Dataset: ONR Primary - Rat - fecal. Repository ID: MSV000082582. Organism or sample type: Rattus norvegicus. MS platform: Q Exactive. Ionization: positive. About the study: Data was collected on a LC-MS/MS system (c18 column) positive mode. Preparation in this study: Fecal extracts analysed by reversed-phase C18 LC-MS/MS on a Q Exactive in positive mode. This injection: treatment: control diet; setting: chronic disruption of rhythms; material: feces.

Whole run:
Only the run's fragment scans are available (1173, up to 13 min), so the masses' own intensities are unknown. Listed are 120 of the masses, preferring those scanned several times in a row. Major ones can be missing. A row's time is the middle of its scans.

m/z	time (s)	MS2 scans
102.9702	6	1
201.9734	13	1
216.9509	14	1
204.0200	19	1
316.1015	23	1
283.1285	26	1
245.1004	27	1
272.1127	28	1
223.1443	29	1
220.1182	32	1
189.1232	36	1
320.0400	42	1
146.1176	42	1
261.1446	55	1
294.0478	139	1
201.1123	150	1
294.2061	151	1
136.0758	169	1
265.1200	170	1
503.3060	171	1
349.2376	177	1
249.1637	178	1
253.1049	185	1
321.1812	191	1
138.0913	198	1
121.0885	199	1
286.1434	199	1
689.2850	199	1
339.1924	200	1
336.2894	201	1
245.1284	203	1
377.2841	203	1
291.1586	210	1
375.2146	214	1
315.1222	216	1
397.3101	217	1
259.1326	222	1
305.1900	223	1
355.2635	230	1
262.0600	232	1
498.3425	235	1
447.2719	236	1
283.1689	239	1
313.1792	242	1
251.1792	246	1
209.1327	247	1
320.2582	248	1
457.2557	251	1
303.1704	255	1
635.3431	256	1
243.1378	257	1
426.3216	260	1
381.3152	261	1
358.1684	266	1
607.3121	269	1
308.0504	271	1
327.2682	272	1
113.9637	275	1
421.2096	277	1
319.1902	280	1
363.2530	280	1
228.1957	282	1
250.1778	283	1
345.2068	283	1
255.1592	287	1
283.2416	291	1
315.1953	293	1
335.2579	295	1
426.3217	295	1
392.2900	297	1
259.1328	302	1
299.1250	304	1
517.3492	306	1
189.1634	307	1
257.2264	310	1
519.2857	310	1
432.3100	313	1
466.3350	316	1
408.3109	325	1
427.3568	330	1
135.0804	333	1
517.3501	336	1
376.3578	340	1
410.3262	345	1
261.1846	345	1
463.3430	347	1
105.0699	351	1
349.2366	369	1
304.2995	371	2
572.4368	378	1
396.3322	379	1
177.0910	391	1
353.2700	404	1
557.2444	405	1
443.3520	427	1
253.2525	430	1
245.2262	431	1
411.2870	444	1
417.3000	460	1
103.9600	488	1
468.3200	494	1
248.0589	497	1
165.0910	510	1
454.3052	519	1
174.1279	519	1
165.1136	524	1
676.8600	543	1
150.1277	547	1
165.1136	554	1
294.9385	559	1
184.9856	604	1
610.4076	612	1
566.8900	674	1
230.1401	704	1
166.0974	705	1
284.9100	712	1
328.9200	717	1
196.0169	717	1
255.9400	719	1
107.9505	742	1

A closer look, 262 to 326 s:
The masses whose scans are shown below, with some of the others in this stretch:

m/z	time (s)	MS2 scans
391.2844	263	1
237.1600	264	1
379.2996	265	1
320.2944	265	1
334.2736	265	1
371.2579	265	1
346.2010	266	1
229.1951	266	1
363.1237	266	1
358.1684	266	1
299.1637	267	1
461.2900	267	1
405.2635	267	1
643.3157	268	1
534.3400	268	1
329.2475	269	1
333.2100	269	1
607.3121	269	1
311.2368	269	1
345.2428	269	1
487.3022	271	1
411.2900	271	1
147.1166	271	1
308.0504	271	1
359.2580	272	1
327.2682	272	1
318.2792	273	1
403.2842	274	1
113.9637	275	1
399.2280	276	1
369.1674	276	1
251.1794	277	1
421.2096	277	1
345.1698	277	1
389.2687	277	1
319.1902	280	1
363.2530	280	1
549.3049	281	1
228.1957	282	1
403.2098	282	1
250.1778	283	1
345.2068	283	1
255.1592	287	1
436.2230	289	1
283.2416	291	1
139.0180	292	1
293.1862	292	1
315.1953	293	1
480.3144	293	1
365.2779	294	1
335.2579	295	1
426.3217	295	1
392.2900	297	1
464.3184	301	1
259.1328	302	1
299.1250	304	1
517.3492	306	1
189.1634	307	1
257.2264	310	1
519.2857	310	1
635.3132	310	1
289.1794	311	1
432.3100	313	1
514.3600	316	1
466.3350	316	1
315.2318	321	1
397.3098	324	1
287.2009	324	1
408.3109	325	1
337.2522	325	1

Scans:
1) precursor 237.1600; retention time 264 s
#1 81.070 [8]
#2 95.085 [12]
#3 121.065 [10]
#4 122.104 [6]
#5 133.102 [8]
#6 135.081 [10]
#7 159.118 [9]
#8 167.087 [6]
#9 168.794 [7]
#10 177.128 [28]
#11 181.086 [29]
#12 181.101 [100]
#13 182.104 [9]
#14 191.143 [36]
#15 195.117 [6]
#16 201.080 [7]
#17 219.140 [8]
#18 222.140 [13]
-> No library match. No confident formula. Low-mass fragments fit 159.118 C12H15+, 135.081 C9H11O+, 133.102 C10H13+, 121.065 C8H9O+, 95.085 C7H11+, 81.070 C6H9+.

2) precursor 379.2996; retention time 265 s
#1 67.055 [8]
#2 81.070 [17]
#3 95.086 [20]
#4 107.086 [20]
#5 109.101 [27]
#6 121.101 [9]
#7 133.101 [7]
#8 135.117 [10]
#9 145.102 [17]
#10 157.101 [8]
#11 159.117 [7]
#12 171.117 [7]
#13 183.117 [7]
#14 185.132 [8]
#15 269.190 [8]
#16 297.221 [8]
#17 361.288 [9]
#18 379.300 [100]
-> Composition C27H39O+; not identified further. (p = 0.99). Class: Steroids and steroid derivatives.
Peaks:
  m/z 67.055 C5H7+
  m/z 81.070 C6H9+
  m/z 95.086 C7H11+
  m/z 107.086 C8H11+
  m/z 109.101 C8H13+
  m/z 121.101 C9H13+
  m/z 133.101 C10H13+
  m/z 135.117 C10H15+
  m/z 145.102 C11H13+
  m/z 157.101 C12H13+
  m/z 159.117 C12H15+
  m/z 171.117 C13H15+
  m/z 183.117 C14H15+
  m/z 185.132 C14H17+
  m/z 269.190 C19H25O+
  m/z 297.221 C21H29O+ loss of C6H10
  m/z 379.300 precursor

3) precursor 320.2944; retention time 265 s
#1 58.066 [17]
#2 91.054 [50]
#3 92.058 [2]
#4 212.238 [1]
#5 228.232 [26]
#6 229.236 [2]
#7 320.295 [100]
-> Ion C21H38NO+, likely [M]+ of C21H38NO; structure open. (p = 0.95). Class: Benzene and substituted derivatives.
Peaks:
  m/z 58.066 C3H8N+
  m/z 91.054 C7H7+
  m/z 228.232 C14H30NO+ loss of C7H8
  m/z 320.295 precursor
Possible structures for C21H38NO [M]+ (probability):
  0.48 benzyl-(12-hydroxydodecyl)-dimethylazanium, C[N+](C)(CCCCCCCCCCCCO)Cc1ccccc1
  0.12 benzyl-(2-hydroxydodecyl)-dimethylazanium, CCCCCCCCCCC(O)C[N+](C)(C)Cc1ccccc1
  0.10 benzyl-(11-hydroxydodecyl)-dimethylazanium, CC(O)CCCCCCCCCC[N+](C)(C)Cc1ccccc1
  0.30 something else

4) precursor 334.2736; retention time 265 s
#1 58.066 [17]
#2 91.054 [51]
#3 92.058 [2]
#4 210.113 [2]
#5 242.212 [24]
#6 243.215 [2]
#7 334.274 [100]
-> Ion C21H36NO2+, likely [M]+ of C21H36NO2; structure open. (p = 0.98). Class: Benzene and substituted derivatives.
Peaks:
  m/z 58.066 C3H8N+
  m/z 91.054 C7H7+
  m/z 242.212 C14H28NO2+ loss of C7H8
  m/z 334.274 precursor
Possible structures for C21H36NO2 [M]+ (probability):
  0.20 C[N+](C)(CCCCCCCCCCCC(=O)O)Cc1ccccc1 (in silico)
  0.80 something else

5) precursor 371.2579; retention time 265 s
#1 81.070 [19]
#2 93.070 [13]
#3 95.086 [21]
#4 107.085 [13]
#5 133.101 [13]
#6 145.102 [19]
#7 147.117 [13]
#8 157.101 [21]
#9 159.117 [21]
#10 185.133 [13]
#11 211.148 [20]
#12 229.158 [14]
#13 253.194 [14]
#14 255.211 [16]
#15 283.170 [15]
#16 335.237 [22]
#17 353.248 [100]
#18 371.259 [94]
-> Composition C24H35O3+; not identified further. (p = 1.00). Class: Steroids and steroid derivatives.
Peaks:
  m/z 81.070 C6H9+
  m/z 93.070 C7H9+
  m/z 95.086 C7H11+
  m/z 107.085 C8H11+
  m/z 133.101 C10H13+
  m/z 145.102 C11H13+
  m/z 147.117 C11H15+
  m/z 157.101 C12H13+
  m/z 159.117 C12H15+
  m/z 185.133 C14H17+
  m/z 211.148 C16H19+
  m/z 229.158 C16H21O+
  m/z 253.194 C19H25+
  m/z 255.211 C19H27+
  m/z 283.170 C19H23O2+ loss of C5H12O
  m/z 335.237 C24H31O+ loss of 2 H2O
  m/z 353.248 C24H33O2+ loss of H2O
  m/z 371.259 precursor

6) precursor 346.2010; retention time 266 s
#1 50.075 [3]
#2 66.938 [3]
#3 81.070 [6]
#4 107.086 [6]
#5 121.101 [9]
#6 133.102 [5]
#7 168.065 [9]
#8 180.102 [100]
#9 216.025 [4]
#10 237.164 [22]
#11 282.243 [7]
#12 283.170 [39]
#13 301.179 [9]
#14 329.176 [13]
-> Composition C20H28NO4+; not identified further. (p = 0.98).
Peaks:
  m/z 81.070 C6H9+
  m/z 107.086 C8H11+
  m/z 121.101 C9H13+
  m/z 133.102 C10H13+
  m/z 168.065 C8H10NO3+
  m/z 180.102 C10H14NO2+
  m/z 237.164 C18H21+
  m/z 283.170 C19H23O2+ loss of CH5NO2
  m/z 329.176 C20H25O4+ loss of NH3

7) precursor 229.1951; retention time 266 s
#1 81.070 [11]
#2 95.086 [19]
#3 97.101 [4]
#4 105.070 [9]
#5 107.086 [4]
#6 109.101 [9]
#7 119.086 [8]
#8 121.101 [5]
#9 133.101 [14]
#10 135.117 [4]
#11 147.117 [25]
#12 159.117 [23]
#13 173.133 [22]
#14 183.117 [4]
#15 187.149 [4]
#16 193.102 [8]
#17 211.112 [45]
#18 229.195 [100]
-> Composition C17H25+; not identified further. (p = 0.99).
Peaks:
  m/z 81.070 C6H9+
  m/z 95.086 C7H11+
  m/z 97.101 C7H13+
  m/z 105.070 C8H9+
  m/z 107.086 C8H11+
  m/z 109.101 C8H13+
  m/z 119.086 C9H11+
  m/z 121.101 C9H13+
  m/z 133.101 C10H13+ loss of C7H12
  m/z 135.117 C10H15+ loss of C7H10
  m/z 147.117 C11H15+ loss of C6H10
  m/z 159.117 C12H15+ loss of C5H10
  m/z 173.133 C13H17+ loss of C4H8
  m/z 187.149 C14H19+ loss of C3H6
  m/z 229.195 precursor

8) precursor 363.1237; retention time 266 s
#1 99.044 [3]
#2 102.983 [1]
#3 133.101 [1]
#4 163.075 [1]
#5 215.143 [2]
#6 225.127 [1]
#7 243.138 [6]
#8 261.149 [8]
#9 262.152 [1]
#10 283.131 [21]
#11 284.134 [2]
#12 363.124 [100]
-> Ion C17H24NaO5S+, likely [M+Na]+ of C17H24O5S; structure open. This ion alone may not settle the call. (p = 0.90).
Peaks:
  m/z 99.044 C5H7O2+
  m/z 102.983 CH4NaO2S+
  m/z 133.101 C10H13+
  m/z 215.143 C15H19O+
  m/z 243.138 C16H19O2+
  m/z 261.149 C16H21O3+
  m/z 283.131 C16H20NaO3+ loss of CH4O2S
  m/z 363.124 precursor

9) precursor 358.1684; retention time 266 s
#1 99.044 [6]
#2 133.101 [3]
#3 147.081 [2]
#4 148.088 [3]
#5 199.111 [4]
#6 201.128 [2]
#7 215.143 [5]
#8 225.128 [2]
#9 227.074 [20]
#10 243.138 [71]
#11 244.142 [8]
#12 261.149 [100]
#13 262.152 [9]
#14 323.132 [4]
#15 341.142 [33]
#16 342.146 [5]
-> Comes out with scan 8, and the two masses fit one molecule, C17H24O5S, as [M+Na]+ there and [M+NH4]+ here. So this ion is probably C17H28NO5S+.
Peaks:
  m/z 99.044 C5H7O2+
  m/z 215.143 C15H19O+
  m/z 227.074 C11H15O3S+
  m/z 243.138 C16H19O2+
  m/z 261.149 C16H21O3+
  m/z 323.132 C17H23O4S+ loss of H2O + NH3
  m/z 341.142 C17H25O5S+ loss of NH3

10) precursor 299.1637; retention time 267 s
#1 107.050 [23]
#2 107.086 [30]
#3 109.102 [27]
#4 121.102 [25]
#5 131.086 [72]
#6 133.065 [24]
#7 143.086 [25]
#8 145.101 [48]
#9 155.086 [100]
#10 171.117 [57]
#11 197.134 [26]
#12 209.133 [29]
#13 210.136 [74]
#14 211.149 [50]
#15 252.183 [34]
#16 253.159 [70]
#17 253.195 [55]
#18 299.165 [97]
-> Composition C19H23O3+; not identified further. (p = 1.00).
Peaks:
  m/z 107.050 C7H7O+
  m/z 107.086 C8H11+
  m/z 109.102 C8H13+
  m/z 121.102 C9H13+
  m/z 131.086 C10H11+
  m/z 133.065 C9H9O+
  m/z 143.086 C11H11+
  m/z 145.101 C11H13+
  m/z 155.086 C12H11+
  m/z 171.117 C13H15+
  m/z 197.134 C15H17+
  m/z 209.133 C16H17+ loss of C3H6O3
  m/z 211.149 C16H19+ loss of C3H4O3
  m/z 253.159 C18H21O+ loss of CH2O2
  m/z 299.165 precursor
Possible structures for C19H22O3 [M+H]+ (probability):
  0.07 CC(=O)c1ccc2c(c1)C1C(=O)OCC3(C)CCCC2(C)C13
  0.04 CC(C)c1ccc2c(c1)C(=O)CC1C3(C)CCCC21OC3=O
  0.89 something else

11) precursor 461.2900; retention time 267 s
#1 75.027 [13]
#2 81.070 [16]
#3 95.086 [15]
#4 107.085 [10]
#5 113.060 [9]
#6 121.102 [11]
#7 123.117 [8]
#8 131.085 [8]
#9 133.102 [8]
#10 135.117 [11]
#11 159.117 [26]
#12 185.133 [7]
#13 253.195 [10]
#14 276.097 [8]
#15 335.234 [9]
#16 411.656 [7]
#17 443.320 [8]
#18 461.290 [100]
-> Tentative composition C27H41O6+. (p = 0.74).
Peaks:
  m/z 81.070 C6H9+
  m/z 95.086 C7H11+
  m/z 107.085 C8H11+
  m/z 113.060 C6H9O2+
  m/z 121.102 C9H13+
  m/z 123.117 C9H15+
  m/z 131.085 C10H11+
  m/z 133.102 C10H13+
  m/z 135.117 C10H15+
  m/z 159.117 C12H15+
  m/z 185.133 C14H17+
  m/z 253.195 C19H25+
  m/z 461.290 precursor
Possible structures for C27H40O6 [M+H]+ (probability):
  0.13 petrosaspongiolide m, CC(=O)OC1OC(C2=CC(=O)OC2O)CC2C1CCC1C2(C)CCC2C(C)(C)CCCC21C
  0.12 CC(=O)OC(CC1C2(CCC3C4(C)CCCC(C)(C)C4CCC13C)CO2)C1=CC(=O)OC1O
  0.07 CC(=O)OC1OC(=O)C=C1C1CC2C(O)(CCC3C4(C)CCCC(C)(C)C4CCC23C)CO1
  0.04 Luffolide, CC(=O)OC(CC1C(C=O)CCC2C1(C)CCC1C(C)(C)CCCC12C)C1=CC(=O)OC1O
  0.04 CC(=O)OC(CC=C1CCC2C(C)(CCC3C(C)(C)CCCC32C)OC1)C1=CC(=O)OC1O
  0.60 something else

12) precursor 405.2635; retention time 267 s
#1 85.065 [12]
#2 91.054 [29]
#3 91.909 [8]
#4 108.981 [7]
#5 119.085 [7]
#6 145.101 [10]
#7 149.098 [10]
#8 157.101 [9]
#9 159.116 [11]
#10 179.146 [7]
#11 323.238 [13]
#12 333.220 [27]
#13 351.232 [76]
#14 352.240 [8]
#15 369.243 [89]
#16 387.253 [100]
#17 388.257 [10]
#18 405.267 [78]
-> C24H36O5, [M+H]+: CC(CCC(=O)O)C1CCC2C3C(=O)C(=O)C4CC(O)CCC4(C)C3CCC12C or an isomer (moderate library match). The spectrum does not separate it from 3a-7,12-diketo-cholanic-acid (CC(CCC(=O)O)C1CCC2C3C(=O)CC4CC(O)CCC4(C)C3CC(=O)C12C).
Peaks:
  m/z 351.232 C24H31O2+ loss of 3 H2O
  m/z 369.243 C24H33O3+ loss of 2 H2O
  m/z 387.253 C24H35O4+ loss of H2O
  m/z 405.267 precursor

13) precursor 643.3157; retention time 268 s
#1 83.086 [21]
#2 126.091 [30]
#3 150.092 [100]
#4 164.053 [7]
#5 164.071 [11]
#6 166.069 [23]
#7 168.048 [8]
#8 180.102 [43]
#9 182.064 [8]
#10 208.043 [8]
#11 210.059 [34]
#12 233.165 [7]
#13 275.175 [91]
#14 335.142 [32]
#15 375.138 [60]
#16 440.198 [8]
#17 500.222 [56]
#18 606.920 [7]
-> Ion C33H47N4O7S+, likely [M+H]+ of C33H46N4O7S; structure open. (p = 0.76).
Peaks:
  m/z 83.086 C6H11+
  m/z 126.091 C7H12NO+
  m/z 150.092 C9H12NO+
  m/z 164.053 C9H10NS+
  m/z 164.071 C9H10NO2+
  m/z 166.069 C9H12NS+
  m/z 168.048 C8H10NOS+
  m/z 180.102 C10H14NO2+
  m/z 182.064 C9H12NOS+
  m/z 208.043 C10H10NO2S+
  m/z 210.059 C10H12NO2S+
  m/z 233.165 C14H21N2O+
  m/z 275.175 C16H23N2O2+
  m/z 375.138 C19H23N2O4S+
  m/z 500.222 C26H34N3O5S+

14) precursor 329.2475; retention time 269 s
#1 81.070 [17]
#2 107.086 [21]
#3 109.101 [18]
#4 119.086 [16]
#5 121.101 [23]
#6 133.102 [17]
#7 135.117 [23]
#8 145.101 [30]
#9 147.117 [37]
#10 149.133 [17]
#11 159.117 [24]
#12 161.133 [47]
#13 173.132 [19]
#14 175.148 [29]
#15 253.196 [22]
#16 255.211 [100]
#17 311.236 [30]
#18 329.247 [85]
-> Composition C22H33O2+; not identified further. (p = 1.00). Class: Steroids and steroid derivatives.
Peaks:
  m/z 81.070 C6H9+
  m/z 107.086 C8H11+
  m/z 109.101 C8H13+
  m/z 119.086 C9H11+
  m/z 121.101 C9H13+
  m/z 133.102 C10H13+
  m/z 135.117 C10H15+
  m/z 145.101 C11H13+
  m/z 147.117 C11H15+
  m/z 149.133 C11H17+
  m/z 159.117 C12H15+
  m/z 161.133 C12H17+
  m/z 173.132 C13H17+
  m/z 175.148 C13H19+
  m/z 253.196 C19H25+ loss of C3H8O2
  m/z 255.211 C19H27+ loss of C3H6O2
  m/z 311.236 C22H31O+ loss of H2O
  m/z 329.247 precursor

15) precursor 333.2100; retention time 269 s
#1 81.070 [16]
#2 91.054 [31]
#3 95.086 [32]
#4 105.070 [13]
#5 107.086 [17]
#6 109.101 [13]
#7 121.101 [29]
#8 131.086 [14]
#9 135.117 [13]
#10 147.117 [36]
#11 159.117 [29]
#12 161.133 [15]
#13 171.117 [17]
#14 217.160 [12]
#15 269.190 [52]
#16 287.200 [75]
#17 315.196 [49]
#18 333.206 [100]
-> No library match. No confident formula. Low-mass fragments fit 171.117 C13H15+, 161.133 C12H17+, 159.117 C12H15+, 147.117 C11H15+, 135.117 C10H15+, 131.086 C10H11+, 121.101 C9H13+, 109.101 C8H13+, 107.086 C8H11+, 105.070 C8H9+, 95.086 C7H11+, 91.054 C7H7+, 81.070 C6H9+.

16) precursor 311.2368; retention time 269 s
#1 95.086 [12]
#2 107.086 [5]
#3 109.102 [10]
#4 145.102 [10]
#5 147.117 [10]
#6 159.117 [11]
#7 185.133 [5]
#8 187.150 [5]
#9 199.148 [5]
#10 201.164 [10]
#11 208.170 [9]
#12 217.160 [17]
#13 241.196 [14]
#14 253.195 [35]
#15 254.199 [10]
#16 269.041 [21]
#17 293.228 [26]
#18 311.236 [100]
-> Composition C22H31O+; not identified further. (p = 0.99).
Peaks:
  m/z 95.086 C7H11+
  m/z 107.086 C8H11+
  m/z 109.102 C8H13+
  m/z 145.102 C11H13+
  m/z 147.117 C11H15+
  m/z 159.117 C12H15+
  m/z 185.133 C14H17+
  m/z 199.148 C15H19+
  m/z 201.164 C15H21+
  m/z 217.160 C15H21O+ loss of C7H10
  m/z 241.196 C18H25+ loss of C4H6O
  m/z 253.195 C19H25+ loss of C3H6O
  m/z 293.228 C22H29+ loss of H2O
  m/z 311.236 precursor
Possible structures for C22H32O2 [M+H-H2O]+ (probability):
  0.30 CC(C=O)C1CCC2C3=CC=C4CC(O)CCC4(C)C3CCC21C
  0.03 CC#CC1(O)CCC2C3CCC4CC(=O)CCC4(C)C3CCC21C
  0.67 something else

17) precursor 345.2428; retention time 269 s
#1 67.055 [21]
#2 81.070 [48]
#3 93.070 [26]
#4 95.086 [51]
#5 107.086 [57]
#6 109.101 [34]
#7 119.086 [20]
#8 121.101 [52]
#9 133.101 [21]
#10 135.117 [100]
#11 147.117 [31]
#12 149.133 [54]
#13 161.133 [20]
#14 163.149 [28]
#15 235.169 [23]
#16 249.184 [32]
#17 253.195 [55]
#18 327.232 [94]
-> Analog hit: ChenoDeoxyCholic acid | CC(CCC(=O)O)C1CCC2C3C(O)CC4CC(O)CCC4(C)C3CCC12C | [M+H-H2O]+ | delta -30.0470 | -C2H6. That gives C22H33O3+. Treat the relationship as a lead only.
Peaks:
  m/z 67.055 C5H7+
  m/z 81.070 C6H9+
  m/z 93.070 C7H9+
  m/z 95.086 C7H11+
  m/z 107.086 C8H11+
  m/z 109.101 C8H13+
  m/z 119.086 C9H11+
  m/z 121.101 C9H13+
  m/z 133.101 C10H13+
  m/z 135.117 C10H15+
  m/z 147.117 C11H15+
  m/z 149.133 C11H17+
  m/z 161.133 C12H17+
  m/z 163.149 C12H19+
  m/z 327.232 C22H31O2+ loss of H2O

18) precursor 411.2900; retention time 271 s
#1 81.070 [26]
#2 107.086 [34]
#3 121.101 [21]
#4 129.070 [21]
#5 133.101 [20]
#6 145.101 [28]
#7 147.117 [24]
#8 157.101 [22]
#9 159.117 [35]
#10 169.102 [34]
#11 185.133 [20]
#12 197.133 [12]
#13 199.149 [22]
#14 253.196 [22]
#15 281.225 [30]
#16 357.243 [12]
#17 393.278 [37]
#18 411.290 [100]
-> Level 3: related to the [M+H-H2O]+ ion of Iloprost, CC#CCC(C)C(O)C=CC1C(O)CC2CC(=CCCCC(=O)O)CC21, with +C5H8 (+68.0626 Da). Ion formula C27H39O3+. Treat the relationship as a lead only.
Peaks:
  m/z 81.070 C6H9+
  m/z 107.086 C8H11+
  m/z 121.101 C9H13+
  m/z 129.070 C10H9+
  m/z 133.101 C10H13+
  m/z 145.101 C11H13+
  m/z 147.117 C11H15+
  m/z 157.101 C12H13+
  m/z 159.117 C12H15+
  m/z 169.102 C13H13+
  m/z 185.133 C14H17+
  m/z 197.133 C15H17+
  m/z 199.149 C15H19+
  m/z 253.196 C19H25+
  m/z 393.278 C27H37O2+ loss of H2O
  m/z 411.290 precursor

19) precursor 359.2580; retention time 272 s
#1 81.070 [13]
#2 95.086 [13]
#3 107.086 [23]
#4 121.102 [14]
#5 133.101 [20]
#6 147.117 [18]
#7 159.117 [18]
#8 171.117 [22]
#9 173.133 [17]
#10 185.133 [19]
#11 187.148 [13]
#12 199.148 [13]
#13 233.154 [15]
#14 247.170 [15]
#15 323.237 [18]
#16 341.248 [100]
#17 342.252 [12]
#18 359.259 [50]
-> Composition C23H35O3+; not identified further. (p = 1.00). Class: Steroids and steroid derivatives.
Peaks:
  m/z 81.070 C6H9+
  m/z 95.086 C7H11+
  m/z 107.086 C8H11+
  m/z 121.102 C9H13+
  m/z 133.101 C10H13+
  m/z 147.117 C11H15+
  m/z 159.117 C12H15+
  m/z 171.117 C13H15+
  m/z 173.133 C13H17+
  m/z 185.133 C14H17+
  m/z 187.148 C14H19+
  m/z 199.148 C15H19+
  m/z 233.154 C15H21O2+
  m/z 247.170 C16H23O2+
  m/z 323.237 C23H31O+ loss of 2 H2O
  m/z 341.248 C23H33O2+ loss of H2O
  m/z 359.259 precursor

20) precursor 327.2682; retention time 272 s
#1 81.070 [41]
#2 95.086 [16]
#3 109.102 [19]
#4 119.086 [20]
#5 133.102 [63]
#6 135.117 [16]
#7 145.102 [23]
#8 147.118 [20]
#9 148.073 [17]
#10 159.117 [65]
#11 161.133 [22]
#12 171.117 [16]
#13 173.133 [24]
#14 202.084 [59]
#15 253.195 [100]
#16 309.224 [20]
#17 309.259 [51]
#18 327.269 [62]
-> Composition C23H35O+; not identified further. (p = 0.99). Class: Steroids and steroid derivatives.
Peaks:
  m/z 81.070 C6H9+
  m/z 95.086 C7H11+
  m/z 109.102 C8H13+
  m/z 119.086 C9H11+
  m/z 133.102 C10H13+
  m/z 135.117 C10H15+
  m/z 145.102 C11H13+
  m/z 147.118 C11H15+
  m/z 159.117 C12H15+
  m/z 161.133 C12H17+
  m/z 171.117 C13H15+
  m/z 173.133 C13H17+
  m/z 253.195 C19H25+ loss of C4H10O
  m/z 309.259 C23H33+ loss of H2O
  m/z 327.269 precursor
Possible structures (probability):
  0.08 CC(=O)C(C)C1CCC2C3CC=C4CC(O)CCC4(C)C3CCC12C as [M+H-H2O]+
  0.07 C#CC(C)C1CCC2C3CC=C4CC(O)CCC4(C)C3CCC12C as [M+H]+
  0.85 something else

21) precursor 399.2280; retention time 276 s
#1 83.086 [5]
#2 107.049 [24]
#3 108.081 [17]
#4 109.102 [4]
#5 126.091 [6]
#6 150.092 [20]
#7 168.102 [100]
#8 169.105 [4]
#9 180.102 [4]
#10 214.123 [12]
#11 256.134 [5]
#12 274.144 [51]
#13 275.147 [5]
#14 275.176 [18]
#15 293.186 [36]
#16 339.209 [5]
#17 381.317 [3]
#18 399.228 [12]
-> Ion C23H31N2O4+, likely [M+H]+ of C23H30N2O4; structure open. (p = 0.83).
Peaks:
  m/z 83.086 C6H11+
  m/z 107.049 C7H7O+
  m/z 108.081 C7H10N+
  m/z 109.102 C8H13+
  m/z 126.091 C7H12NO+
  m/z 150.092 C9H12NO+
  m/z 168.102 C9H14NO2+
  m/z 180.102 C10H14NO2+
  m/z 214.123 C14H16NO+
  m/z 256.134 C16H18NO2+
  m/z 274.144 C16H20NO3+
  m/z 275.176 C16H23N2O2+
  m/z 293.186 C16H25N2O3+
  m/z 339.209 C21H27N2O2+ loss of C2H4O2
  m/z 399.228 precursor

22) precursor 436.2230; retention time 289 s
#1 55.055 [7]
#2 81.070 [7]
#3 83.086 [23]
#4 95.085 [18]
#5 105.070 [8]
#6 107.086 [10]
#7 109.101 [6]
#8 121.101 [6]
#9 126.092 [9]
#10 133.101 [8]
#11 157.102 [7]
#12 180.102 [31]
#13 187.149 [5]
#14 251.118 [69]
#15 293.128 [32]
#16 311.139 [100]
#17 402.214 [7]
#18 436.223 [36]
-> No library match. Tentative formulas, best first: C25H30N3O4+ 0.63. If right, neutral C25H29N3O4, [M+H]+. Assuming C25H30N3O4+: assigned product ions: 311.139 C18H19N2O3+, 293.128 C18H17N2O2+, 251.118 C16H15N2O+, 187.149 C14H19+, 180.102 C10H14NO2+, 157.102 C12H13+, 133.101 C10H13+, 126.092 C7H12NO+, 121.101 C9H13+, 109.101 C8H13+, 107.086 C8H11+, 105.070 C8H9+, 95.085 C7H11+, 83.086 C6H11+, 81.070 C6H9+, 55.055 C4H7+.

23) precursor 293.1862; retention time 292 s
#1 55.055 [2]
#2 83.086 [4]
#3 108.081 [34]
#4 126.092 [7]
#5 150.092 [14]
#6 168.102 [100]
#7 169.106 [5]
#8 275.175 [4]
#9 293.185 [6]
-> Composition C16H25N2O3+; not identified further. (p = 0.98).
Peaks:
  m/z 83.086 C6H11+
  m/z 108.081 C7H10N+
  m/z 126.092 C7H12NO+
  m/z 150.092 C9H12NO+
  m/z 168.102 C9H14NO2+
  m/z 275.175 C16H23N2O2+ loss of H2O
  m/z 293.185 precursor

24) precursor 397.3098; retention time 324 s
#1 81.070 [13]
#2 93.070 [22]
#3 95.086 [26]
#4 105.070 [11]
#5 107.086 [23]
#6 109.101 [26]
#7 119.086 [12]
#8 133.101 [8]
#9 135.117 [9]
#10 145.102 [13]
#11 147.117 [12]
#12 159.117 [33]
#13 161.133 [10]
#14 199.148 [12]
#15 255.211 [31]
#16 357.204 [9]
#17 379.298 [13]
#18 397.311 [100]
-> Composition C27H41O2+; not identified further. (p = 0.99).
Peaks:
  m/z 81.070 C6H9+
  m/z 93.070 C7H9+
  m/z 95.086 C7H11+
  m/z 105.070 C8H9+
  m/z 107.086 C8H11+
  m/z 109.101 C8H13+
  m/z 119.086 C9H11+
  m/z 133.101 C10H13+
  m/z 135.117 C10H15+
  m/z 145.102 C11H13+
  m/z 147.117 C11H15+
  m/z 159.117 C12H15+
  m/z 161.133 C12H17+
  m/z 199.148 C15H19+
  m/z 255.211 C19H27+
  m/z 379.298 C27H39O+ loss of H2O
  m/z 397.311 precursor

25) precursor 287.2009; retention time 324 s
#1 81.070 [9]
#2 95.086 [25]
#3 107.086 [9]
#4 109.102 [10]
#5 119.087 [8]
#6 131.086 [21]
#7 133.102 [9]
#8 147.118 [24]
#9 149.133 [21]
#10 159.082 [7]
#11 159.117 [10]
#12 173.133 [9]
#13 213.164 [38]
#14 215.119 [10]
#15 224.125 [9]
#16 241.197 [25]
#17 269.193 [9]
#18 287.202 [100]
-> Composition C19H27O2+; not identified further. (p = 0.99).
Peaks:
  m/z 81.070 C6H9+
  m/z 95.086 C7H11+
  m/z 107.086 C8H11+
  m/z 109.102 C8H13+
  m/z 119.087 C9H11+
  m/z 131.086 C10H11+
  m/z 133.102 C10H13+
  m/z 147.118 C11H15+
  m/z 149.133 C11H17+
  m/z 159.117 C12H15+
  m/z 173.133 C13H17+
  m/z 213.164 C16H21+ loss of C3H6O2
  m/z 287.202 precursor

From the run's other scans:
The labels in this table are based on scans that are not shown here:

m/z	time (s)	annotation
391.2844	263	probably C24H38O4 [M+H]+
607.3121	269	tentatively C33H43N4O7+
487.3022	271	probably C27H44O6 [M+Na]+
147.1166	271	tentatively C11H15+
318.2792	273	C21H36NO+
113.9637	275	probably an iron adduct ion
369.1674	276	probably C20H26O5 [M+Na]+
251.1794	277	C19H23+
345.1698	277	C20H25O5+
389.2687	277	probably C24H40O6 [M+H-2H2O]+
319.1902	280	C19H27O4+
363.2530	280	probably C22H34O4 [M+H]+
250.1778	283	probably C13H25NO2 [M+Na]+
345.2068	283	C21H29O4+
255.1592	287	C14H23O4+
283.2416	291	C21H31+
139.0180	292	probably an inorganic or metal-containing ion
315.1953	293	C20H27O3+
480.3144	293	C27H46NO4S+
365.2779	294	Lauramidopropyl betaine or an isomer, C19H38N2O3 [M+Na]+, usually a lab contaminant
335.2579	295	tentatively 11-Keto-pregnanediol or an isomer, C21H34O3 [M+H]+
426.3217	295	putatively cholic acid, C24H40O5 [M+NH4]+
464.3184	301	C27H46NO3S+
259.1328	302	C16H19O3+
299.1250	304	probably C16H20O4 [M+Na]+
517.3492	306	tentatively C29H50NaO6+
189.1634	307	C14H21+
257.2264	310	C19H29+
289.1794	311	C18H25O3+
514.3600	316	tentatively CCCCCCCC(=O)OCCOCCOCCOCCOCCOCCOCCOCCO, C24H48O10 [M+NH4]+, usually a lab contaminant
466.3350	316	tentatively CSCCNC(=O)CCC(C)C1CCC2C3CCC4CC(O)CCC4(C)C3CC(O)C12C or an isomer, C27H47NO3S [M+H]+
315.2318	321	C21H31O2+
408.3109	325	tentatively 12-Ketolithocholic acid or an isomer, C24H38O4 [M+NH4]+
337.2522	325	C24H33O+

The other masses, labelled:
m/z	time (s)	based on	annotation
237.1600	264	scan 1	unassigned
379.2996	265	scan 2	C27H39O+
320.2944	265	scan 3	probably C21H38NO [M]+
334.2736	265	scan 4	probably C21H36NO2 [M]+
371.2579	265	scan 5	C24H35O3+
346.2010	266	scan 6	C20H28NO4+
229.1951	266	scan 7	C17H25+
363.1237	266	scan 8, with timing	probably [M+Na]+ of the molecule that gives 358.1684 (C17H24O5S)
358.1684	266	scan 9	probably C17H24O5S [M+NH4]+
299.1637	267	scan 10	C19H23O3+
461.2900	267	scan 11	tentatively C27H41O6+
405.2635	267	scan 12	tentatively CC(CCC(=O)O)C1CCC2C3C(=O)C(=O)C4CC(O)CCC4(C)C3CCC12C or an isomer, C24H36O5 [M+H]+
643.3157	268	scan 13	probably C33H46N4O7S [M+H]+
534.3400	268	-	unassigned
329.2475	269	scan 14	C22H33O2+
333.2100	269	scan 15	unassigned
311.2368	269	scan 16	C22H31O+
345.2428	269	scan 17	C22H33O3+
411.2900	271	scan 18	C27H39O3+
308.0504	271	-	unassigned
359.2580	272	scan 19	C23H35O3+
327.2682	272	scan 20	C23H35O+
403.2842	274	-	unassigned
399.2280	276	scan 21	probably C23H30N2O4 [M+H]+
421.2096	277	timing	probably [M+Na]+ of the molecule that gives 399.2280 (C23H30N2O4)
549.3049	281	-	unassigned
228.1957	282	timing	probably [M+H]+ of the molecule that gives 250.1778 (C13H25NO2)
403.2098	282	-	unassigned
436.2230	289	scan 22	unassigned
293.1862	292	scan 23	C16H25N2O3+
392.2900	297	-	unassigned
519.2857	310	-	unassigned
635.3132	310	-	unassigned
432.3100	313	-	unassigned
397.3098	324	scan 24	C27H41O2+
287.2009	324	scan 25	C19H27O2+

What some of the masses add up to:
- At 266 s, 2 masses probably come from one molecule, C17H24O5S: 358.1684 [M+NH4]+ and 363.1237 [M+Na]+.
- At 276 s, 2 masses probably come from one molecule, C23H30N2O4: 399.2280 [M+H]+ and 421.2096 [M+Na]+.
- At 283 s, 2 masses probably come from one molecule, C13H25NO2: 250.1778 [M+Na]+ and 228.1957 [M+H]+.